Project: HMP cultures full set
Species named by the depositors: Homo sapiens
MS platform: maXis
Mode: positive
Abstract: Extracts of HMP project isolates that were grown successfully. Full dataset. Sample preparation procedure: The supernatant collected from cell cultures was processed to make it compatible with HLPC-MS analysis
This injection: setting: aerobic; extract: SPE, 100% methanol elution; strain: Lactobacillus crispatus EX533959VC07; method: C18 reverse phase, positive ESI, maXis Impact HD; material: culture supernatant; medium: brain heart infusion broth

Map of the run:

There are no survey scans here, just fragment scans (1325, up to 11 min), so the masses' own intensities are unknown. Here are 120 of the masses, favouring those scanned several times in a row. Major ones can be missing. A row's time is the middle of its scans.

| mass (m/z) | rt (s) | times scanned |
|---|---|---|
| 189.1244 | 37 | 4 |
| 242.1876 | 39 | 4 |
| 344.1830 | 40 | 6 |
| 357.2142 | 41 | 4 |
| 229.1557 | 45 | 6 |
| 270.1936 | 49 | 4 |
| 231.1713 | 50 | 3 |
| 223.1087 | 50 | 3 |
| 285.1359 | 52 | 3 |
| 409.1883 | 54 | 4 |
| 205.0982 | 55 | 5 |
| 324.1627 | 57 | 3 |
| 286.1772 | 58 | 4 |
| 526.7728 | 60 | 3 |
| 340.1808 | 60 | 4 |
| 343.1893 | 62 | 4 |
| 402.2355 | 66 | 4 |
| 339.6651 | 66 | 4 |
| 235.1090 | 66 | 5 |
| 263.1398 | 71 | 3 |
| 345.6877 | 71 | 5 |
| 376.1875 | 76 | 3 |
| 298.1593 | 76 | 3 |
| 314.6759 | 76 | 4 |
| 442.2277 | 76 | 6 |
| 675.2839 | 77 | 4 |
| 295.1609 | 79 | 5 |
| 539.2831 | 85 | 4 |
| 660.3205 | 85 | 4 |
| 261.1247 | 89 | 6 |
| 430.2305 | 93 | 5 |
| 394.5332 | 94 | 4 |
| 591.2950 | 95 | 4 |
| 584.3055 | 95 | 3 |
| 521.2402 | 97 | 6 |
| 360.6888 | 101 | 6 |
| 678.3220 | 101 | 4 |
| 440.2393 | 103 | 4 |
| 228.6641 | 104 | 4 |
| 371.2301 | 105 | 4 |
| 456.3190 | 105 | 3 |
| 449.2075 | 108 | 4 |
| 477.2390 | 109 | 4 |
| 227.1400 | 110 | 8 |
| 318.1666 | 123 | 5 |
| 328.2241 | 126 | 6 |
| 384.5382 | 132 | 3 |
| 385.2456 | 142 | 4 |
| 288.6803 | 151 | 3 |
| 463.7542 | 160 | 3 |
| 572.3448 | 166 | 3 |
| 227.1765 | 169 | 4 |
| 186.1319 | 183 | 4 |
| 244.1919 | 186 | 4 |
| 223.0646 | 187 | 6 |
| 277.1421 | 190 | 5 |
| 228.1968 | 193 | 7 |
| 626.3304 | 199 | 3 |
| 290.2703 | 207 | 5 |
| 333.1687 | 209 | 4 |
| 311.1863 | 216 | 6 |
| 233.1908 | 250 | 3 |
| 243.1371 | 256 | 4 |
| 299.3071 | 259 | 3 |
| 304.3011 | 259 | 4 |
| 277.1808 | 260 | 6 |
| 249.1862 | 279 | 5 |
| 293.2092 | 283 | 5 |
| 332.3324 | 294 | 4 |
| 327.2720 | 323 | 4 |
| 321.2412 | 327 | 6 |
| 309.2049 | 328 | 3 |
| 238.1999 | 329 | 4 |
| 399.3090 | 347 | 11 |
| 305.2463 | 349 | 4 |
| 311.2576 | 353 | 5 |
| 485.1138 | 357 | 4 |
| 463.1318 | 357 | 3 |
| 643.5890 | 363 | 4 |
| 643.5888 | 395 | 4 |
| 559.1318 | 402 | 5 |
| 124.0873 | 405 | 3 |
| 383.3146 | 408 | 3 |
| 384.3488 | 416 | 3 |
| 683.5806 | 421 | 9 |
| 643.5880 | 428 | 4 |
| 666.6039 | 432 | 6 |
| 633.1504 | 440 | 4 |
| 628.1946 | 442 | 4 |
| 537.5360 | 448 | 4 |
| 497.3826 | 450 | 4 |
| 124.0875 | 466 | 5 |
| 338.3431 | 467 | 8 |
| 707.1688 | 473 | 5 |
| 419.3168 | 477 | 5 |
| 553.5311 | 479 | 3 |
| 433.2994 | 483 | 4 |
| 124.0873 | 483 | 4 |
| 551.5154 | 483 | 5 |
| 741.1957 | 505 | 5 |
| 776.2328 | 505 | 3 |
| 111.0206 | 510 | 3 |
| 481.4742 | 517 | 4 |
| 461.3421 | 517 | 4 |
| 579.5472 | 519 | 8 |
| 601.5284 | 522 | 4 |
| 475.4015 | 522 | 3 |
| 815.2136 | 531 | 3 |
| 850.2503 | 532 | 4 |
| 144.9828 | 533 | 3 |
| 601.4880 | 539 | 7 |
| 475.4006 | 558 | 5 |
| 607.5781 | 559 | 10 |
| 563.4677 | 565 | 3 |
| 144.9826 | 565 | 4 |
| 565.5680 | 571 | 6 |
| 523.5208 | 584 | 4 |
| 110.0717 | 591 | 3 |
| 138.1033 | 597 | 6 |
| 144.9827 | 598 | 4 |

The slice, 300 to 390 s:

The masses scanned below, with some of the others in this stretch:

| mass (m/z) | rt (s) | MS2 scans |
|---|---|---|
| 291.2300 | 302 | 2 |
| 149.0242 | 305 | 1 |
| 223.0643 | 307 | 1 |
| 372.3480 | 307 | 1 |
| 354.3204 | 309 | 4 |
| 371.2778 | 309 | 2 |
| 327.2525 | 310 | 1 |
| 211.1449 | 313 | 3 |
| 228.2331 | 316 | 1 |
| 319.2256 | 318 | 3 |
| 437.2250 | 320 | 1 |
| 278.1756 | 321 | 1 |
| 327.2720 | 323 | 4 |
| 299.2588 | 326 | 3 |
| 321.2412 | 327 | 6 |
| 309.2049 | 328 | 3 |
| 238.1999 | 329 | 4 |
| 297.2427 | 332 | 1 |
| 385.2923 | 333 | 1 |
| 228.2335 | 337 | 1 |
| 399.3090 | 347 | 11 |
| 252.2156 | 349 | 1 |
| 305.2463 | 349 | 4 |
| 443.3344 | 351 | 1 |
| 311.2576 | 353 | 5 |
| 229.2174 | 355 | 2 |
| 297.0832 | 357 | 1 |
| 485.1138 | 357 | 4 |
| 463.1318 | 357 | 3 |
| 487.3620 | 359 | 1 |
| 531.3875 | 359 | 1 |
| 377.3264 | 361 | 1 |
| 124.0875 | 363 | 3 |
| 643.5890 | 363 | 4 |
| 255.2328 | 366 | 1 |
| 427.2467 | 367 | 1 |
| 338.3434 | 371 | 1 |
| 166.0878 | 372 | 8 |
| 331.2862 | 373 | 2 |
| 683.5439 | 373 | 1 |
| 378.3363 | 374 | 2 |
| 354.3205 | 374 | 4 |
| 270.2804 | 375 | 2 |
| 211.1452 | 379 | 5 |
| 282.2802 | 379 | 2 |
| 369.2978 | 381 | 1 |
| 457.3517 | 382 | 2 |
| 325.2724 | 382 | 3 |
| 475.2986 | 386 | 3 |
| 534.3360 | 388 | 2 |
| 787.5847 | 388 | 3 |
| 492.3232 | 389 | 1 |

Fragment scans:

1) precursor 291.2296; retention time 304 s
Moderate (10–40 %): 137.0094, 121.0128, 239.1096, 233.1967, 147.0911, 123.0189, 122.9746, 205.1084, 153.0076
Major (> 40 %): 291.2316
No confident match or formula.

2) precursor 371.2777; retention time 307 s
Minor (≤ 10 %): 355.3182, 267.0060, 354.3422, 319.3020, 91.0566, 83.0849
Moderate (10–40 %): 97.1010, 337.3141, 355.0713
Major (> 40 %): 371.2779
Low-mass fragments fit 97.1010 C7H13+, 83.0849 C6H11+.

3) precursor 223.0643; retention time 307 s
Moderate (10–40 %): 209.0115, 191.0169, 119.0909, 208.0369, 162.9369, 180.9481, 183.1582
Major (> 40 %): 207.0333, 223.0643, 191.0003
Not annotated.

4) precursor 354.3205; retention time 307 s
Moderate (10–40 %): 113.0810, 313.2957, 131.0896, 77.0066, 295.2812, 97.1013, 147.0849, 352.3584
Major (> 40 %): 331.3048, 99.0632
Low-mass fragments fit 97.1013 C7H13+.

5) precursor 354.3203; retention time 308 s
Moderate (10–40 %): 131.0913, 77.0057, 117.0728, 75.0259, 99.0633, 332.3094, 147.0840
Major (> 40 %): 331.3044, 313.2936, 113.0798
No annotation.

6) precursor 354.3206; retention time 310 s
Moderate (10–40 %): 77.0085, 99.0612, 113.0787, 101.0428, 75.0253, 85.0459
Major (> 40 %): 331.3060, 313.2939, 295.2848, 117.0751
No confident match or formula.

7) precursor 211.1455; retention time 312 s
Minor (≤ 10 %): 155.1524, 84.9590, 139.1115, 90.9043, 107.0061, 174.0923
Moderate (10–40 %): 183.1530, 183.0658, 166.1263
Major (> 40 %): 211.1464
Best ion formula, uncertain: C11H19N2O2+.

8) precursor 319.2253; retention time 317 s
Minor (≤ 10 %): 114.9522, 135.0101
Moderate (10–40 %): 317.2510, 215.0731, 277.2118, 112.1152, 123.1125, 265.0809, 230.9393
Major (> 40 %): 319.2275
Composition C18H32NaO3+; not identified further. Another ion of the same compound would help confirm this.

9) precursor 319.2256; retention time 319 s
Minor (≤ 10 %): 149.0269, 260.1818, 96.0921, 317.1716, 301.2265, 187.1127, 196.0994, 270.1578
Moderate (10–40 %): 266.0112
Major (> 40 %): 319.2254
Composition C18H32NaO3+; not identified further. Another ion of the same compound would help confirm this.

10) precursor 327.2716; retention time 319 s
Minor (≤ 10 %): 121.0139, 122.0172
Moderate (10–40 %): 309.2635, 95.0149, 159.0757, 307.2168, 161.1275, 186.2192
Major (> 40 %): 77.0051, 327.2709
Unassigned.

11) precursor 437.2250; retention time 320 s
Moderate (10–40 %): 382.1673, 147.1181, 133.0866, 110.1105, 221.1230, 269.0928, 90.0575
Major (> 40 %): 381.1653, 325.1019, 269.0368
Low-mass fragments fit 147.1181 C11H15+.

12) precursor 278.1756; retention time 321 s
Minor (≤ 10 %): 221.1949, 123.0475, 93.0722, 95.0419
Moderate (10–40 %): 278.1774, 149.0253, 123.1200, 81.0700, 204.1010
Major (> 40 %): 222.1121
Best ion formula, uncertain: C16H24NO3+. Estimated probability 0.63.
Peak formulas, by exact mass:
  278.1774: precursor
  222.1121: C12H16NO3+ (loss of C4H8)
  204.1010: C12H14NO2+ (loss of C4H10O)
  81.0700: C6H9+
Structure candidates for C16H23NO3 [M+H]+, most likely first:
  Pargolol, C#CCOc1ccccc1OCC(O)CNC(C)(C)C 38%
  not listed 62%

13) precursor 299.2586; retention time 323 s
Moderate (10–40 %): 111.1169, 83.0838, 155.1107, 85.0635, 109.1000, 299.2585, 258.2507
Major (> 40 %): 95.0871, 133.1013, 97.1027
Composition C18H35O3+; not identified further. A better scan would help confirm this. Some main peaks are unassigned, so the spectrum may be mixed.

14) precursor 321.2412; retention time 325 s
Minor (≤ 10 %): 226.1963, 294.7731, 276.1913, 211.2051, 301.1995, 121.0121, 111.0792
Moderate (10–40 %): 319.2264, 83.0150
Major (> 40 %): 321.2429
Composition C18H34NaO3+; not identified further. Another ion of the same compound would help confirm this.

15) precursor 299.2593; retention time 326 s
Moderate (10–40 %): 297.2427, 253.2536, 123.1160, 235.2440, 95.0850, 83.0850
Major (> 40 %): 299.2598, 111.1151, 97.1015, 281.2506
Composition C18H35O3+; not identified further.

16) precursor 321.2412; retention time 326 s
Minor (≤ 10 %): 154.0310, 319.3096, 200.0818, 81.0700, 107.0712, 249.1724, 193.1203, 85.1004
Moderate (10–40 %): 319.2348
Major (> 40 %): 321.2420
Composition C18H34NaO3+; not identified further. Another ion of the same compound would help confirm this.

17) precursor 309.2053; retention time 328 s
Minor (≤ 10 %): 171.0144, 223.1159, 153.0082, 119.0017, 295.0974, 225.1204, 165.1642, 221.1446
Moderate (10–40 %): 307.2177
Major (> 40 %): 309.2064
Low-mass fragments fit 165.1642 C12H21+.

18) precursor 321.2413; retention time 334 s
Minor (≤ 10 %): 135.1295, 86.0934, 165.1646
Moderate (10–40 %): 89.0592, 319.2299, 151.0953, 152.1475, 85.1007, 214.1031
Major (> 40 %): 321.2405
Composition C18H34NaO3+; not identified further. Another ion of the same compound would help confirm this.

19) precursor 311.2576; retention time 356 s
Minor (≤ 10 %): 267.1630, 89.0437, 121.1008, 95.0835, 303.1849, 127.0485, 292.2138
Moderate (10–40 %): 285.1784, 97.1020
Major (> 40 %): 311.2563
Best ion formula, uncertain: C19H35O3+. A better scan would help confirm this.

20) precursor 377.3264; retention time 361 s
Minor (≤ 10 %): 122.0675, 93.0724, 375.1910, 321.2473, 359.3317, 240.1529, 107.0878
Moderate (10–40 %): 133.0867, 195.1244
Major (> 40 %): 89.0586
Best ion formula, uncertain: C21H45O5+.

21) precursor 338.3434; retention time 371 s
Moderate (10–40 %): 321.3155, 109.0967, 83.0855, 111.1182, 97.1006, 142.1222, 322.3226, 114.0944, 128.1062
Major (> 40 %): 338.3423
A weak lead: FA 22:1 amide, C22H43NO, [M+H]+.

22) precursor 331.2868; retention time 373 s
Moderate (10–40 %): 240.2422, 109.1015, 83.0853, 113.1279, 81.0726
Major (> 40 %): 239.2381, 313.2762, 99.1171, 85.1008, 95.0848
Composition C19H39O4+; not identified further. Estimated probability 0.98.
Peak formulas, by exact mass:
  313.2762: C19H37O3+ (loss of H2O)
  239.2381: C16H31O+ (loss of C3H8O3)
  109.1015: C8H13+
  99.1171: C7H15+
  95.0848: C7H11+
  85.1008: C6H13+
  83.0853: C6H11+

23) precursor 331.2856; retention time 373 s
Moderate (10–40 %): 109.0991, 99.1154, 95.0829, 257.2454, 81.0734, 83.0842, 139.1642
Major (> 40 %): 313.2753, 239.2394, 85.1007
A weak lead: MG 16:0, C19H38O4, [M+H]+.

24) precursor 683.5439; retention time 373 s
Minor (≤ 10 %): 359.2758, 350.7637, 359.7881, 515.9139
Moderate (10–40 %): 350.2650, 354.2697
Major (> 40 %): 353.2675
Comes out with scan 23, and together they fit one molecule, C19H38O4, as [M+H]+ there and [2M+Na]+ here. So this ion is probably C38H76NaO8+.

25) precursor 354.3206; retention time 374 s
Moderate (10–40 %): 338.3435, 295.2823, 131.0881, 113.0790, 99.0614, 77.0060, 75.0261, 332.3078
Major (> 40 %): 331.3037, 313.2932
No annotation.

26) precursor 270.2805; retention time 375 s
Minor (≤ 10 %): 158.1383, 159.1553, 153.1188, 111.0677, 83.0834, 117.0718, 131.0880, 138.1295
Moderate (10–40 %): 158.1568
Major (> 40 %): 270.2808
Best ion formula, uncertain: C17H36NO+. A better scan would help confirm this.

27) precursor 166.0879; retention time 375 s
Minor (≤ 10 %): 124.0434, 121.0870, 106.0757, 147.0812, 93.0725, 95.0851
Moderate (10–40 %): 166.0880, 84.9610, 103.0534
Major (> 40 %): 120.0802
[M+H]+ of C9H11NO2, probably Phenylalanine, NC(Cc1ccccc1)C(=O)O. A better scan would help confirm this. Estimated probability 0.75.
Peak formulas, by exact mass:
  166.0880: precursor
  120.0802: C8H10N+ phenylalanine immonium
  103.0534: C8H7+ (loss of CH5NO2)
  95.0851: C7H11+ (loss of C2HNO2)
Structure candidates for C9H11NO2 [M+H]+, most likely first:
  Phenylalanine, NC(Cc1ccccc1)C(=O)O 75%
  not listed 25%

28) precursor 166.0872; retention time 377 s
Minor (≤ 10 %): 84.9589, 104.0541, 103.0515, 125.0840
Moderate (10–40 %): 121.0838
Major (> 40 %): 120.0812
[M+H]+ of C9H11NO2; best candidate, uncertain: Phenylalanine, NC(Cc1ccccc1)C(=O)O. Estimated probability 0.68. Class: Carboxylic acids and derivatives.
Peak formulas, by exact mass:
  120.0812: C8H10N+ (loss of CH2O2)
Structure candidates for C9H11NO2 [M+H]+, most likely first:
  Phenylalanine, NC(Cc1ccccc1)C(=O)O 68%
  not listed 32%

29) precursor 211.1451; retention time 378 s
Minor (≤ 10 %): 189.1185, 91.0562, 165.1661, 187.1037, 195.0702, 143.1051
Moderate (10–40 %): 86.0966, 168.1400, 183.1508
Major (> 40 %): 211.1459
C11H19N2O2+; most likely C11H18N2O2 as [M+H]+. No structure assigned.

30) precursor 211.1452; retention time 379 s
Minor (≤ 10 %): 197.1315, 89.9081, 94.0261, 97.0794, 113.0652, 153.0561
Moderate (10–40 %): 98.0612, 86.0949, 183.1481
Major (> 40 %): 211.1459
C11H19N2O2+; most likely C11H18N2O2 as [M+H]+. No structure assigned.

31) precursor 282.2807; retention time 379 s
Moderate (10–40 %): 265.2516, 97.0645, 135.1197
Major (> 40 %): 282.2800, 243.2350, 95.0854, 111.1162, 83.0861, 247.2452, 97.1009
Composition C18H36NO+; not identified further.

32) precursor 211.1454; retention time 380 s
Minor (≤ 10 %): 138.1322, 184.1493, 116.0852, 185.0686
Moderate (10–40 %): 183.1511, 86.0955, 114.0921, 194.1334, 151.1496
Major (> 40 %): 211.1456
C11H19N2O2+; most likely C11H18N2O2 as [M+H]+. No structure assigned.

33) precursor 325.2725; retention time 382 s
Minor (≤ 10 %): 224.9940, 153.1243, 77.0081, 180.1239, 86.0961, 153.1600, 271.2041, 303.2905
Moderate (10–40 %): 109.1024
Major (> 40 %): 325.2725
Low-mass fragments fit 109.1024 C8H13+, 86.0961 C5H12N+. Commonly read as 86.0961 (leucine or isoleucine immonium), though other structures fit.

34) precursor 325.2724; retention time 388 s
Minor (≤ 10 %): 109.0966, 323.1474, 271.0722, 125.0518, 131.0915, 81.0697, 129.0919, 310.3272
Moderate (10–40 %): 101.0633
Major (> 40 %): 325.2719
Low-mass fragments fit 81.0697 C6H9+.

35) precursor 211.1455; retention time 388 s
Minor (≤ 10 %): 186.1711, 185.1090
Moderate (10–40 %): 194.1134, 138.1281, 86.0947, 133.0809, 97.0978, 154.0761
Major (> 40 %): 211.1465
Best ion formula, uncertain: C11H19N2O2+.

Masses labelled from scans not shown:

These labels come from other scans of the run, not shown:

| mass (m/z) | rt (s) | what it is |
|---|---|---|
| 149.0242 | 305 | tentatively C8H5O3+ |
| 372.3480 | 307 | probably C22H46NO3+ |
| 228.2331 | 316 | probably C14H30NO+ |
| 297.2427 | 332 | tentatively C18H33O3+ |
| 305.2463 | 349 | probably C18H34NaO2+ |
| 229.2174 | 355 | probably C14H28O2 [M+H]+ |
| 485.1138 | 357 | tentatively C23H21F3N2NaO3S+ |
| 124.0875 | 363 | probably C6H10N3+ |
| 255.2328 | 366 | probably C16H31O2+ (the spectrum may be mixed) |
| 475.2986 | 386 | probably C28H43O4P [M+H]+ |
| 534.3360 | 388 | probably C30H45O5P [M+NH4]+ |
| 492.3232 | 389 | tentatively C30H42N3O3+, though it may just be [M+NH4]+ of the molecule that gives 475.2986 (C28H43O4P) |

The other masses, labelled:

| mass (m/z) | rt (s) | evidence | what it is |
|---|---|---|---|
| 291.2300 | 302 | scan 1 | unlabelled |
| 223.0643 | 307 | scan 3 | unlabelled |
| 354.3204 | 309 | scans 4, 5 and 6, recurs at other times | unlabelled (perhaps background, or a peak's tail) |
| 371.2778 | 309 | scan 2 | unlabelled |
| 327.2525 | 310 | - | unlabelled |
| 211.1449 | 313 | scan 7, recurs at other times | tentatively C11H19N2O2+ (perhaps background, or a peak's tail) |
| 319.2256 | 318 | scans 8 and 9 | probably C18H32NaO3+ |
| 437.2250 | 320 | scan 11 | unlabelled |
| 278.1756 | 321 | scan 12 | tentatively C16H24NO3+ |
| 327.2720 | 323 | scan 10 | unlabelled |
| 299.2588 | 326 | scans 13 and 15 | probably C18H35O3+ (the spectrum may be mixed) |
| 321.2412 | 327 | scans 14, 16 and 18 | probably C18H34NaO3+ |
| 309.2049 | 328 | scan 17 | unlabelled |
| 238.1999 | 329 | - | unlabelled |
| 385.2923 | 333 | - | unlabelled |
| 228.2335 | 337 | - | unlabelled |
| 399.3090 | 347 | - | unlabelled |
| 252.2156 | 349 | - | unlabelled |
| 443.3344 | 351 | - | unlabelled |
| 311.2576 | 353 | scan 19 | tentatively C19H35O3+ |
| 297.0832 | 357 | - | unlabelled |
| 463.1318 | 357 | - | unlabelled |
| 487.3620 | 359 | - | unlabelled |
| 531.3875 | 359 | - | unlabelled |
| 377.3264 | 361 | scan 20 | tentatively C21H45O5+ |
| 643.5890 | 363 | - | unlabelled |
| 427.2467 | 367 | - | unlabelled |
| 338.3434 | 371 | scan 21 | tentatively FA 22:1 amide, C22H43NO [M+H]+, usually a lab contaminant |
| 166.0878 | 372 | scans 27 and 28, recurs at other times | likely Phenylalanine, C9H11NO2 [M+H]+ (perhaps background, or a peak's tail) |
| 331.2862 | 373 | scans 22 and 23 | tentatively MG 16:0, C19H38O4 [M+H]+ |
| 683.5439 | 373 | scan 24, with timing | probably [2M+Na]+ of the molecule that gives 331.2862 (tentatively MG 16:0) |
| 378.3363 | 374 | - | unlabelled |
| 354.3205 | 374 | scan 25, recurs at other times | unlabelled (perhaps background, or a peak's tail) |
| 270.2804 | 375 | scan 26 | tentatively C17H36NO+ |
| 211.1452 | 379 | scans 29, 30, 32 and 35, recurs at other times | probably C11H18N2O2 [M+H]+ (perhaps background, or a peak's tail) |
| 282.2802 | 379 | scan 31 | probably C18H36NO+ |
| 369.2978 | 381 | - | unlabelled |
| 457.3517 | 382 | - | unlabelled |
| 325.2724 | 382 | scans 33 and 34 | unlabelled |
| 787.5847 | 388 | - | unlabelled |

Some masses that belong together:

- At 373 s, 2 masses probably come from one molecule, tentatively MG 16:0 (C19H38O4): 331.2862 [M+H]+ and 683.5439 [2M+Na]+.